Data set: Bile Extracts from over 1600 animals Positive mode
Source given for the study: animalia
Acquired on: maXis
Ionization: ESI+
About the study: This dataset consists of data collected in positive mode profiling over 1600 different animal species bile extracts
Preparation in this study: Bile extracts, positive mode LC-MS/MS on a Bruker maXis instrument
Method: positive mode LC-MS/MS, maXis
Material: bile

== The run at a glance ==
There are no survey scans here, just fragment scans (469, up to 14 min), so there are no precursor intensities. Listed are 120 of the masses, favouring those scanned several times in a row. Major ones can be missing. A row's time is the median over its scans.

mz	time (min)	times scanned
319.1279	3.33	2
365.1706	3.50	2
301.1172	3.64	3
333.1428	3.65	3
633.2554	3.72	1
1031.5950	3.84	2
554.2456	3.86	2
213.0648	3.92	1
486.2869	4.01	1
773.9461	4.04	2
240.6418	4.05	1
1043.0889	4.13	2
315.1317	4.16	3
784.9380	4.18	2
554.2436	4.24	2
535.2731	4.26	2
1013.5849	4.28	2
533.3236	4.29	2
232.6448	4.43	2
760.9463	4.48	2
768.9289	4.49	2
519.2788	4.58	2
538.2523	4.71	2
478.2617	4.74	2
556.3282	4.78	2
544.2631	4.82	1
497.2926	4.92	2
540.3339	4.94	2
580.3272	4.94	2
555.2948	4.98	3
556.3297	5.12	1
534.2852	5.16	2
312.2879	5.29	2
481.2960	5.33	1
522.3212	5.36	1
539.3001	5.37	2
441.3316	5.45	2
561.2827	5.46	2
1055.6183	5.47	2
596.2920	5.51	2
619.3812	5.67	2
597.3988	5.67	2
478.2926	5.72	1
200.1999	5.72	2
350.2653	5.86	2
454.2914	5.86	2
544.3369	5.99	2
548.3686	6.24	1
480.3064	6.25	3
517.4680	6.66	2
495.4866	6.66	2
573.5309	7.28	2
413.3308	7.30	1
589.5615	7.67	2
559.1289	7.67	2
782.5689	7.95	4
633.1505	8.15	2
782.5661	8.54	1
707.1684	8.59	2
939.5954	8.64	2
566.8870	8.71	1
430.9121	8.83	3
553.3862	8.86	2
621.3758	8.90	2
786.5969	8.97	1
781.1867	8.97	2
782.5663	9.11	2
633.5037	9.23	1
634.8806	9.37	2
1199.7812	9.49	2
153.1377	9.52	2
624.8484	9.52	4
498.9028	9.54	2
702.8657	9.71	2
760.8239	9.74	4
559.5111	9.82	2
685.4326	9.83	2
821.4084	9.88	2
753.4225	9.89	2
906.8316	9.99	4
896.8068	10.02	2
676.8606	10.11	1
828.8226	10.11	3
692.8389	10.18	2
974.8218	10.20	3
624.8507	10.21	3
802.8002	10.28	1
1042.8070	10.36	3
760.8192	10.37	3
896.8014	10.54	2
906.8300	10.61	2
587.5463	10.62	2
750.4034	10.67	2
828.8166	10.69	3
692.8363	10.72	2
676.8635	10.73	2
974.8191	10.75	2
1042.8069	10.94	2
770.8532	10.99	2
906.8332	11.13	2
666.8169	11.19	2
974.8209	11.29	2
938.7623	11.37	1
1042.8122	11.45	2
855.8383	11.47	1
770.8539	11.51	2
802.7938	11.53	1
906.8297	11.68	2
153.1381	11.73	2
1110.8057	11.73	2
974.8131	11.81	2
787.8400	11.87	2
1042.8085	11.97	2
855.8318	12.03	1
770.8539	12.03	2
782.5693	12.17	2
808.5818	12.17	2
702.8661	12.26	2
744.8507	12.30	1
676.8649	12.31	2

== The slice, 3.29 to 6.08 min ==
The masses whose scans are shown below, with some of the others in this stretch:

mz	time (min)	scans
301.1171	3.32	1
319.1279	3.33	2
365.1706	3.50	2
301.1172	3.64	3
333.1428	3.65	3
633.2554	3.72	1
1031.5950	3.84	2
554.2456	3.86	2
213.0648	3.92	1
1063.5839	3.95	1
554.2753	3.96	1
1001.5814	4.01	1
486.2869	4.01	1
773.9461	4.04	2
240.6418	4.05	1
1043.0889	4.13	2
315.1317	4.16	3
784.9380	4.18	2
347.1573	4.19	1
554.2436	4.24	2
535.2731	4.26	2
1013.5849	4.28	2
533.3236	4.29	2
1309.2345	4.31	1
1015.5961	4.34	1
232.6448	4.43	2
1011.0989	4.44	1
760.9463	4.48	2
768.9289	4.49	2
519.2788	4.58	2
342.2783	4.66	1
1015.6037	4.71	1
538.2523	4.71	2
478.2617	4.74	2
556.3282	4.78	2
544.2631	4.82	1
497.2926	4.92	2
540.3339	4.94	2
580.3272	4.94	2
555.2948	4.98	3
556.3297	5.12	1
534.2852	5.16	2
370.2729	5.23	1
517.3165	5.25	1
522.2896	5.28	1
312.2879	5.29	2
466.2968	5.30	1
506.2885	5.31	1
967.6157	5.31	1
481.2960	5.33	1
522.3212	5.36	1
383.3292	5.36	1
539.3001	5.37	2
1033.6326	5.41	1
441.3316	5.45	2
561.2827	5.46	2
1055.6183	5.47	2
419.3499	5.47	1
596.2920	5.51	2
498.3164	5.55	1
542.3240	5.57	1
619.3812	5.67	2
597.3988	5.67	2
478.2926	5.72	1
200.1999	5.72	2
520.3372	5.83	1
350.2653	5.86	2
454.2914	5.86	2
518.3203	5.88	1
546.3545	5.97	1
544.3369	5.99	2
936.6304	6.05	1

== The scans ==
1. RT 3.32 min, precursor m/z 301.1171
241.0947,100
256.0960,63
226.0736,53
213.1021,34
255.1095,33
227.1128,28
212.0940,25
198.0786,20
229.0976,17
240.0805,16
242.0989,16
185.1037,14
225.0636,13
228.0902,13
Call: Composition C16H17N2O4+; not identified further. Estimated probability 1.00.
Annotated peaks:
  198.0786 C12H10N2O+•
  212.0940 C13H12N2O+•
  213.1021 C13H13N2O+ loss of C3H4O3
  225.0636 C13H9N2O2+ loss of C3H8O2
  226.0736 C13H10N2O2+•
  229.0976 C13H13N2O2+ loss of C3H4O2
  241.0947 C14H13N2O2+ loss of C2H4O2
  256.0960 C15H14NO3+ loss of CH3NO
Possible structures for C16H16N2O4 [M+H]+ (probability):
  14% C=CC1=C(C)C(=CC2=NC(=O)C(CCC(=O)O)=C2C)NC1=O
  4% CCc1cc(=O)n(C)c2c1C(=O)C1=C(NC(O)C=C1C)C2=O
  82% not listed

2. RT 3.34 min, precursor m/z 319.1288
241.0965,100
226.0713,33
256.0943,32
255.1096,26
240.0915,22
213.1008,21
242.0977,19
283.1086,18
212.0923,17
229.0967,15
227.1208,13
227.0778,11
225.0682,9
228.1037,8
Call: Ion C16H19N2O5+, likely [M+H]+ of C16H18N2O5; structure open. Estimated probability 0.92.
Annotated peaks:
  212.0923 C10H14NO4+ loss of C6H5NO
  213.1008 C13H13N2O+ loss of C3H6O4
  226.0713 C10H12NO5+ loss of C6H7N
  227.0778 C10H13NO5+•
  229.0967 C13H13N2O2+ loss of C3H6O3
  241.0965 C14H13N2O2+ loss of C2H6O3
  255.1096 C12H17NO5+•
  256.0943 C15H14NO3+ loss of CH5NO2
  283.1086 C16H15N2O3+ loss of 2 H2O
Possible structures for C16H18N2O5 [M+H]+ (probability):
  9% C=CC1=C(C)C(O)(C=C2NC(=O)C(CCC(=O)O)=C2C)NC1=O
  8% C=CC1=C(C)C(=O)NC1(O)C=C1NC(=O)C(CCC(=O)O)=C1C
  5% C=CC1=C(C)C(=O)NC1=CC1(O)NC(=O)C(CCC(=O)O)=C1C
  78% not listed

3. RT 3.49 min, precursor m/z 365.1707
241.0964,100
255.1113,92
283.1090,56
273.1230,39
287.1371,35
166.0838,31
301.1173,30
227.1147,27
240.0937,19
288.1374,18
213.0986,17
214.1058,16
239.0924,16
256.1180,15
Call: Ion C18H25N2O6+, likely [M+H]+ of C18H24N2O6; structure open. Estimated probability 0.83.
Annotated peaks:
  213.0986 C10H15NO4+•
  214.1058 C10H16NO4+ loss of C8H9NO2
  227.1147 C11H17NO4+•
  239.0924 C15H13NO2+•
  255.1113 C15H15N2O2+
  256.1180 C12H18NO5+ loss of C6H7NO
  273.1230 C15H17N2O3+ loss of C3H8O3
  287.1371 C16H19N2O3+ loss of C2H6O3
  301.1173 C16H17N2O4+

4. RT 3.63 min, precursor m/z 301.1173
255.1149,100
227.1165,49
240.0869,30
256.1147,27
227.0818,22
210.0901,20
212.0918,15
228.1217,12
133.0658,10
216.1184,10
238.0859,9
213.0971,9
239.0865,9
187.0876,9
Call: Ion C16H17N2O4+, likely [M+H]+ of C16H16N2O4; structure open.

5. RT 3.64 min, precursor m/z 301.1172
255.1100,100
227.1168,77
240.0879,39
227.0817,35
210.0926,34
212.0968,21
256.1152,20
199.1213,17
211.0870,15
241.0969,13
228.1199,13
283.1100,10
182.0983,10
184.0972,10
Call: Ion C16H17N2O4+, likely [M+H]+ of C16H16N2O4; structure open. Estimated probability 0.81.
Annotated peaks:
  199.1213 C13H15N2+ loss of C3H2O4
  211.0870 C13H11N2O+ loss of C3H6O3
  227.0817 C13H11N2O2+ loss of C3H6O2
  227.1168 C14H15N2O+ loss of C2H2O3
  240.0879 C14H12N2O2+•
  241.0969 C14H13N2O2+ loss of C2H4O2
  255.1100 C15H15N2O2+ loss of CH2O2

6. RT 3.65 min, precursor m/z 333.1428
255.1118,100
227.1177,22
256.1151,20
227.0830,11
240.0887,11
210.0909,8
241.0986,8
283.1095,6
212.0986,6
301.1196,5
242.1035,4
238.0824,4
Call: Ion C17H21N2O5+, likely [M+H]+ of C17H20N2O5; structure open. Estimated probability 0.90.
Annotated peaks:
  210.0909 C14H12NO+ loss of C3H9NO4
  227.1177 C14H15N2O+ loss of C3H6O4
  240.0887 C14H12N2O2+•
  255.1118 C15H15N2O2+ loss of C2H6O3

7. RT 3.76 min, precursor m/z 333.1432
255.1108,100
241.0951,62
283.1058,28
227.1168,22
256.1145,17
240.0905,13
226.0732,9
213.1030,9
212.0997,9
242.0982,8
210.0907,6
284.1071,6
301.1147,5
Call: Ion C17H21N2O5+, likely [M+H]+ of C17H20N2O5; structure open. Estimated probability 0.92.
Annotated peaks:
  210.0907 C14H12NO+ loss of C3H9NO4
  227.1168 C14H15N2O+ loss of C3H6O4
  241.0951 C14H13N2O2+ loss of C3H8O3
  255.1108 C15H15N2O2+ loss of C2H6O3
  283.1058 C16H15N2O3+
  301.1147 C16H17N2O4+ loss of CH4O

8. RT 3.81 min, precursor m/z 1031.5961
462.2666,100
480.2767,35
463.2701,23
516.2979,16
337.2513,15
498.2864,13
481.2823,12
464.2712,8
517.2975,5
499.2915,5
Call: Composition C52H91N2O14S2+; not identified further. Estimated probability 1.00.

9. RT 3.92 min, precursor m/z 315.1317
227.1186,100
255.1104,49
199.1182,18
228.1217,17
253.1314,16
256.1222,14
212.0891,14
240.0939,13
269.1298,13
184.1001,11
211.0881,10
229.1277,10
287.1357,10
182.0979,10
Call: Ion C17H19N2O4+, likely [M+H]+ of C17H18N2O4; structure open. Estimated probability 0.87.
Annotated peaks:
  184.1001 C12H12N2+•
  227.1186 C14H15N2O+ loss of C3H4O3
  253.1314 C16H17N2O+ loss of CH2O3
  255.1104 C15H15N2O2+ loss of C2H4O2
  287.1357 C16H19N2O3+ loss of CO

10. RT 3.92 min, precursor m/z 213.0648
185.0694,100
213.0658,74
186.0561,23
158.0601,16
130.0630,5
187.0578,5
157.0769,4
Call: C12H8N2O2, seen as [M+H]+. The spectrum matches 2-Amino-3H-phenoxazin-3-one, Nc1cc2nc3ccccc3oc-2cc1=O (MSI level 2).
Annotated peaks:
  158.0601 C10H8NO+ loss of C2HNO
  185.0694 C11H9N2O+ loss of CO
  213.0658 precursor

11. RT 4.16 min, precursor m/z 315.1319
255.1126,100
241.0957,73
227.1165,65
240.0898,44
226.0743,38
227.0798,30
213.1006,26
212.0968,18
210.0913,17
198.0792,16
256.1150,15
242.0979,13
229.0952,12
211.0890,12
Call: Ion C17H19N2O4+, likely [M+H]+ of C17H18N2O4; structure open. Estimated probability 0.93.
Annotated peaks:
  198.0792 C12H10N2O+•
  210.0913 C14H12NO+ loss of C3H7NO3
  213.1006 C13H13N2O+ loss of C4H6O3
  226.0743 C13H10N2O2+•
  227.0798 C13H11N2O2+ loss of C4H8O2
  227.1165 C14H15N2O+ loss of C3H4O3
  229.0952 C13H13N2O2+ loss of C4H6O2
  240.0898 C14H12N2O2+•
  241.0957 C14H13N2O2+ loss of C3H6O2
  255.1126 C15H15N2O2+ loss of C2H4O2

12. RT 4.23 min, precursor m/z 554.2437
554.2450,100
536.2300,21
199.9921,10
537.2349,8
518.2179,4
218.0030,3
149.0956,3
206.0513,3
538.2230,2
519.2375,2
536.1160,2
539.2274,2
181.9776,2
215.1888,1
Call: Ion formula probably C29H36N3O8+. This scan alone may not settle the call.

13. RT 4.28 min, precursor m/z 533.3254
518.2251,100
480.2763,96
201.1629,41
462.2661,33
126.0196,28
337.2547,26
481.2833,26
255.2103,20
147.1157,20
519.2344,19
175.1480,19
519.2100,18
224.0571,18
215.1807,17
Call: Composition C26H49N2O7S+; not identified further. Estimated probability 1.00.
Annotated peaks:
  147.1157 C11H15+
  175.1480 C13H19+
  201.1629 C15H21+
  215.1807 C13H27S+
  224.0571 C7H14NO5S+
  255.2103 C19H27+
  462.2661 C26H40NO4S+
  480.2763 C26H42NO5S+ loss of 2 H2O + NH3
  481.2833 C26H43NO5S+•

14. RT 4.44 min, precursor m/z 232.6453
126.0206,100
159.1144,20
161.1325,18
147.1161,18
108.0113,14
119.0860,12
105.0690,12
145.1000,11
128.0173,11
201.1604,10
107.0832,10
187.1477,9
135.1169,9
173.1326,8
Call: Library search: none. No confident formula.

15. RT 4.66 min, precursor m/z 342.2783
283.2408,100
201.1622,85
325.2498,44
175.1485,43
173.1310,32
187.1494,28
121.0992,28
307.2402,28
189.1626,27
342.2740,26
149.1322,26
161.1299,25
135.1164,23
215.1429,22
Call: Composition C23H36NO+; not identified further. Estimated probability 0.98.
Annotated peaks:
  135.1164 C10H15+
  149.1322 C11H17+ loss of C12H19NO
  173.1310 C13H17+ loss of C10H19NO
  175.1485 C13H19+ loss of C10H17NO
  189.1626 C14H21+ loss of C9H15NO
  201.1622 C15H21+ loss of C8H15NO
  215.1429 C15H19O+ loss of C8H17N
  283.2408 C21H31+ loss of C2H5NO
  307.2402 C23H31+ loss of H2O + NH3
  325.2498 C23H33O+ loss of NH3
  342.2740 precursor

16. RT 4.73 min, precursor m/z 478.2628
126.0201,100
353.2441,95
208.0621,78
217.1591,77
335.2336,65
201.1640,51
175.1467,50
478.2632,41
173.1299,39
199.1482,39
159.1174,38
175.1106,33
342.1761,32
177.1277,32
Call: Ion C26H40NO5S+, likely [M+H]+ of C26H39NO5S; structure open. Estimated probability 0.89.
Annotated peaks:
  159.1174 C12H15+
  175.1106 C12H15O+
  175.1467 C13H19+
  177.1277 C12H17O+
  199.1482 C15H19+
  201.1640 C15H21+
  208.0621 C7H14NO4S+
  217.1591 C15H21O+
  335.2336 C24H31O+
  353.2441 C24H33O2+ loss of C2H7NO3S
  478.2632 precursor
Possible structures (probability):
  17% CC(CCC(=O)NCCS(=O)(=O)O)C1CCC2C3C=CC4=CC(=O)CCC4(C)C3CCC12C as [M+H]+ (in silico)
  6% CC(CCC(=O)NCCS(=O)(=O)O)C1CCC2C3C(O)CC4=CC(=O)CCC4(C)C3CCC12C as [M+H-H2O]+
  77% not listed

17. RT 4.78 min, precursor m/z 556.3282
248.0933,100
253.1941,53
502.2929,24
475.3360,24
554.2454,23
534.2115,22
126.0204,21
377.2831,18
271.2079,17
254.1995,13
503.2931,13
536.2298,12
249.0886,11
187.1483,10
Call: Ion formula probably C29H50NO7S+. Estimated probability 0.54.
Annotated peaks:
  126.0204 C2H8NO3S+
  187.1483 C14H19+
  248.0933 C10H18NO4S+
  249.0886 C17H13O2+
  253.1941 C19H25+
  271.2079 C16H31OS+

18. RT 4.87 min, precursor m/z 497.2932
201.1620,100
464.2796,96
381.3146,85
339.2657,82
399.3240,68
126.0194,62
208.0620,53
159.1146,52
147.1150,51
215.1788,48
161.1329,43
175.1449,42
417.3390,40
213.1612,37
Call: Ion C27H45O6S+, likely [M+H-2H2O]+ of C27H48O8S; structure open. This scan alone may not settle the call. Estimated probability 0.75.
Annotated peaks:
  161.1329 C12H17+
  201.1620 C15H21+
  215.1788 C16H23+
  339.2657 C24H35O+
  381.3146 C24H45OS+ loss of C3O5
  399.3240 C27H43O2+ loss of H2O4S
Possible structures for C27H48O8S [M+H-2H2O]+ (probability):
  4% CC(COS(=O)(=O)O)C(O)CCC(C)C1CCC2C3C(O)CC4CC(O)CCC4(C)C3CC(O)C12C
  3% CC(CO)C(CCC(C)C1CCC2C3C(O)CC4CC(O)CCC4(C)C3CC(O)C12C)OS(=O)(=O)O (in silico)
  3% 5b-Cyprinol sulfate, CC(CCCC(CO)COS(=O)(=O)O)C1CCC2C3C(O)CC4CC(O)CCC4(C)C3CC(O)C12C
  90% not listed

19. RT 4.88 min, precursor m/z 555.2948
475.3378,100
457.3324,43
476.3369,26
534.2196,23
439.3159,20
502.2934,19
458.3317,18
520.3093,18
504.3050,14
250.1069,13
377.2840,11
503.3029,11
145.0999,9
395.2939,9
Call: Ion C27H48NaO8S+, likely [M+Na]+ of C27H48O8S; structure open. Estimated probability 0.94.
Annotated peaks:
  145.0999 C11H13+
  458.3317 C27H47NaO4+•
  475.3378 C27H48NaO5+ loss of SO3

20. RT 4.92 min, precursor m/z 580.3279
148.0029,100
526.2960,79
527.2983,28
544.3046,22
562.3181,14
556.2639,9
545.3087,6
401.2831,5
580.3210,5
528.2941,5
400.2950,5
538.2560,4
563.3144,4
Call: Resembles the [M+Na]+ spectrum of (((3a,7a,14a)-3,7,14-trihydroxy-24-oxocholan-24-yl)amino)ethanesulfonic acid (CC(CCC(=O)NCCS(=O)(=O)O)C1CCC2(O)C3C(O)CC4CC(O)CCC4(C)C3CCC12C, m/z 538.2809); the precursor differs by +C3H6. (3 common, 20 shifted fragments) So [M+Na]+ of C29H51NO7S. Treat the relationship as a lead only.
Annotated peaks:
  562.3181 C29H49NNaO6S+ loss of H2O
  580.3210 precursor

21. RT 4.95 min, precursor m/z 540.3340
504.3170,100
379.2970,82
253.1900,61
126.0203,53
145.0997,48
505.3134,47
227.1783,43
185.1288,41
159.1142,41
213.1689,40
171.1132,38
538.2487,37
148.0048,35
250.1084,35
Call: Composition C29H50NO6S+; not identified further. This scan alone may not settle the call.

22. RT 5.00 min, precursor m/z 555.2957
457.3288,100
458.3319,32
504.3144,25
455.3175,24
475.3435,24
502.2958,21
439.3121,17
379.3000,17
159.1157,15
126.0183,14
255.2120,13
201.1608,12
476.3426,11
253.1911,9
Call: Ion C27H48NaO8S+, likely [M+Na]+ of C27H48O8S; structure open. Estimated probability 0.71. Likely class: Steroids and steroid derivatives. This scan alone may not settle the call.
Annotated peaks:
  159.1157 C12H15+
  255.2120 C16H31S+
  457.3288 C27H46NaO4+ loss of H2O4S
  502.2958 C26H46O7S+•

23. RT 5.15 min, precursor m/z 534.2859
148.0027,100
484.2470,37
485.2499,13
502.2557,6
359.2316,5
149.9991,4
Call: Ion formula probably C27H45NNaO6S+. Another ion of the same compound would help confirm this. Estimated probability 0.69.
Annotated peaks:
  502.2557 C26H41NNaO5S+ loss of CH4O

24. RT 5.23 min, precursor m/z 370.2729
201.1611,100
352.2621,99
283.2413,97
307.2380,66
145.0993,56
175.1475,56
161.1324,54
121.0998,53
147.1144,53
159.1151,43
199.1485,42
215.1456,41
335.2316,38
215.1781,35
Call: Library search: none. No confident formula. Precursor loses H2O to 352.2621. Fragments with one fitting formula: 161.1324 C12H17+.

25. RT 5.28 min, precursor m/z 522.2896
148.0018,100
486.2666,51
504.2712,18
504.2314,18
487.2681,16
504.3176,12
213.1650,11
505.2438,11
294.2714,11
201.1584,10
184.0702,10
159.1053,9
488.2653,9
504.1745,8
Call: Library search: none. No confident formula. Precursor loses 2 H2O to 486.2666.

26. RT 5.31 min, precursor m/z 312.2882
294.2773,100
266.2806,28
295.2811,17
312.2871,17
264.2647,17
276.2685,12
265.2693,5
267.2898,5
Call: Composition C19H38NO2+; not identified further. This scan alone may not settle the call. Estimated probability 0.98.
Annotated peaks:
  276.2685 C19H34N+ loss of 2 H2O
  294.2773 C19H36NO+ loss of H2O
  312.2871 precursor

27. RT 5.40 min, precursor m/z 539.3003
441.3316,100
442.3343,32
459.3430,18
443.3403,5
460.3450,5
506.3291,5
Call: Ion C27H48NaO7S+, likely [M+Na]+ of C27H48O7S; structure open. Estimated probability 0.99. Likely class: Steroids and steroid derivatives.
Annotated peaks:
  441.3316 C27H46NaO3+ loss of H2O4S
  459.3430 C27H48NaO4+ loss of SO3

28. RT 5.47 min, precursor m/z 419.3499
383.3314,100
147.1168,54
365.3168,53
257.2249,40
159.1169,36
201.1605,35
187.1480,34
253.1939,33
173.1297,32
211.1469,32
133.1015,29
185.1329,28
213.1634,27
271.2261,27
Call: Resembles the [M+H-H2O]+ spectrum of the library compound (CC(CCC(O)CCO)C1CCC2C3C(O)CC4CC(O)CCC4(C)C3CC(O)C12C, m/z 421.3312); the precursor differs by +CH2 -O. (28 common, 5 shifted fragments) That gives C27H47O3+. Treat the relationship as a lead only.
Annotated peaks:
  133.1015 C10H13+
  147.1168 C11H15+
  159.1169 C12H15+
  185.1329 C14H17+
  187.1480 C14H19+
  211.1469 C16H19+
  213.1634 C16H21+
  257.2249 C19H29+ loss of C8H18O3
  365.3168 C27H41+ loss of 3 H2O
  383.3314 C27H43O+ loss of 2 H2O

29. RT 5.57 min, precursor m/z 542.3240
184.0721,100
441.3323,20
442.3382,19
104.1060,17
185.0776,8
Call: Level 3: LPC 20:5 | C28H48NO7P | [M+H]+.
Annotated peaks:
  104.1060 C5H14NO+
  184.0721 C5H15NO4P+

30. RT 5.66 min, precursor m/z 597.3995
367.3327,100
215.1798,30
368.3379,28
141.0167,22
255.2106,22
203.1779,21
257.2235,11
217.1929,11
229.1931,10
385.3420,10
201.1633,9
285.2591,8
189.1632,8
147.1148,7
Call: Ion C33H57O9+, likely [M+H]+ of C33H56O9; structure open. Estimated probability 0.96.
Annotated peaks:
  141.0167 C6H5O4+
  189.1632 C14H21+
  201.1633 C15H21+
  203.1779 C15H23+
  215.1798 C16H23+
  217.1929 C16H25+
  229.1931 C17H25+
  255.2106 C19H27+
  257.2235 C19H29+
  367.3327 C27H43+
  385.3420 C27H45O+

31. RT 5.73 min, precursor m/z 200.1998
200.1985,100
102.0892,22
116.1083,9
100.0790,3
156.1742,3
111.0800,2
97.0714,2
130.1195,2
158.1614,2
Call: Composition C12H26NO+; not identified further. This scan alone may not settle the call.

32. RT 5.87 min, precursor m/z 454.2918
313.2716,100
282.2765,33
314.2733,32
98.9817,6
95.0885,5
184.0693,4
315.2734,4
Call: lysophosphatidylethanolamine; LPE 16:0; C21H44NO7P; [M+H]+.
Annotated peaks:
  282.2765 C18H36NO+ loss of C3H9O6P
  313.2716 C19H37O3+ loss of C2H8NO4P

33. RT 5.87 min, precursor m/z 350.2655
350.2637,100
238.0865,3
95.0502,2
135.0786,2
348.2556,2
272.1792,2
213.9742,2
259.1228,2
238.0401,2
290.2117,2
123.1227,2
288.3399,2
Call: Ion formula probably C19H37NNaO3+. Another ion of the same compound would help confirm this.

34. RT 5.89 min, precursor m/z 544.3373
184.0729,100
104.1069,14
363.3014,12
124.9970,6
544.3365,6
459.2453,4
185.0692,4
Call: Ion C28H51NO7P+, likely [M+H]+ of C28H50NO7P; structure open. Estimated probability 0.89.
Annotated peaks:
  104.1069 C5H14NO+
  184.0729 C5H15NO4P+
  459.2453 C23H40O7P+ loss of C5H11N
  544.3365 precursor

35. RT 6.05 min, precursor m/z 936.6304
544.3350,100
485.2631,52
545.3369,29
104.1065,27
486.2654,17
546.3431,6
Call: Ion formula probably C54H86N3O10+. Another ion of the same compound would help confirm this. Estimated probability 0.67.
Annotated peaks:
  104.1065 C5H14NO+
  544.3350 C30H46N3O6+

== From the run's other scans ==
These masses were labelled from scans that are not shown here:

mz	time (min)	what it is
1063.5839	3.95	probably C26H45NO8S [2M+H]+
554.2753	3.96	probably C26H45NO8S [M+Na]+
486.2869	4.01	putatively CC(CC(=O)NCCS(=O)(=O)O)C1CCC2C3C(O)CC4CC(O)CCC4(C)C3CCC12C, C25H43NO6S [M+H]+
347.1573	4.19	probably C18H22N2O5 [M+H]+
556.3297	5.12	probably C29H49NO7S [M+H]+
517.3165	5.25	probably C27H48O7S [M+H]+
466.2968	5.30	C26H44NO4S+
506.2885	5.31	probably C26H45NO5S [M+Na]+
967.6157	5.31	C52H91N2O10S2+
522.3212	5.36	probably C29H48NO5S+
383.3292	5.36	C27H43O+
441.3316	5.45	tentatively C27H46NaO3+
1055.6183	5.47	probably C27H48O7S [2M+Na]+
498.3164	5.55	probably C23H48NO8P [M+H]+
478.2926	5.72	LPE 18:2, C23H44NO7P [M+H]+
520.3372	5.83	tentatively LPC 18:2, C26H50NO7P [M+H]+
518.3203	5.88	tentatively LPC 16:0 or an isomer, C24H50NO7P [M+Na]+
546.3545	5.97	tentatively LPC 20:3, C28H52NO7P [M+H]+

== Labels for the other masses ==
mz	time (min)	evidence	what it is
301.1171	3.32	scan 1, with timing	probably [M+H-H2O]+ of the molecule that gives 319.1279 (C16H18N2O5)
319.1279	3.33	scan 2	probably C16H18N2O5 [M+H]+
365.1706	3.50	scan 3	probably C18H24N2O6 [M+H]+
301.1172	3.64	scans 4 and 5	probably C16H16N2O4 [M+H]+
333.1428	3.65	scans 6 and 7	probably C17H20N2O5 [M+H]+
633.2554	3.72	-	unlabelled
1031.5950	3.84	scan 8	C52H91N2O14S2+
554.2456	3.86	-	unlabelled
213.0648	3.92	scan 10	putatively 2-Amino-3H-phenoxazin-3-one, C12H8N2O2 [M+H]+
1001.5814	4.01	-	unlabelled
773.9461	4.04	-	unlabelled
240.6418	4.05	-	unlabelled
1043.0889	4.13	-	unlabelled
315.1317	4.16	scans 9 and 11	probably C17H18N2O4 [M+H]+
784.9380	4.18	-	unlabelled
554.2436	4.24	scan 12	tentatively C29H36N3O8+
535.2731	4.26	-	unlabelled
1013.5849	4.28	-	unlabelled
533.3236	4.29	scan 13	C26H49N2O7S+
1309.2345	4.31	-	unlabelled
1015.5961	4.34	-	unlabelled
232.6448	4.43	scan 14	unlabelled
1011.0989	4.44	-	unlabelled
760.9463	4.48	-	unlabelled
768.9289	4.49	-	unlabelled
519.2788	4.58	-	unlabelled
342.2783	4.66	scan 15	C23H36NO+
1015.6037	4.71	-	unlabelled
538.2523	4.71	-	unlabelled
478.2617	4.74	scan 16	probably C26H39NO5S [M+H]+
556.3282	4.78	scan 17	tentatively C29H50NO7S+
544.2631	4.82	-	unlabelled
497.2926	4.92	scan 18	probably C27H48O8S [M+H-2H2O]+
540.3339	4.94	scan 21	probably C29H50NO6S+
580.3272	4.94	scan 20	probably C29H51NO7S [M+Na]+
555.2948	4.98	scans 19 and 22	probably C27H48O8S [M+Na]+
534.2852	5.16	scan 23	tentatively C27H45NNaO6S+
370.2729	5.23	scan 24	unlabelled
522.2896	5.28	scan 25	unlabelled
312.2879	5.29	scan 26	probably C19H38NO2+
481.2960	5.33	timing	probably [M+H-2H2O]+ of the molecule that gives 517.3165 (C27H48O7S)
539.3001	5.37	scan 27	probably C27H48O7S [M+Na]+
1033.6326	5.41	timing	probably [2M+H]+ of the molecule that gives 1055.6183 (C27H48O7S)
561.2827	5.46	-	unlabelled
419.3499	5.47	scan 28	C27H47O3+
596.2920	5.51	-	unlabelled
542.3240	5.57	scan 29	LPC 20:5, C28H48NO7P [M+H]+
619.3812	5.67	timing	probably [M+Na]+ of the molecule that gives 597.3988 (C33H56O9)
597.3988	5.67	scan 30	probably C33H56O9 [M+H]+
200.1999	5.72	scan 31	probably C12H26NO+
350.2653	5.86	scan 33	tentatively C19H37NNaO3+
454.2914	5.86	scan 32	LPE 16:0, C21H44NO7P [M+H]+
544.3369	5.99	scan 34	probably C28H50NO7P [M+H]+
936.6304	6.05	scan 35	tentatively C54H86N3O10+

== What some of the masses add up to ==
- At 3.33 min, 2 masses probably come from one molecule, C16H18N2O5: 319.1279 [M+H]+ and 301.1171 [M+H-H2O]+.
- At 5.25 min, 2 masses probably come from one molecule, C27H48O7S: 517.3165 [M+H]+ and 481.2960 [M+H-2H2O]+.
- At 5.47 min, 2 masses probably come from one molecule, C27H48O7S: 1055.6183 [2M+Na]+ and 1033.6326 [2M+H]+.
- At 5.67 min, 2 masses probably come from one molecule, C33H56O9: 597.3988 [M+H]+ and 619.3812 [M+Na]+.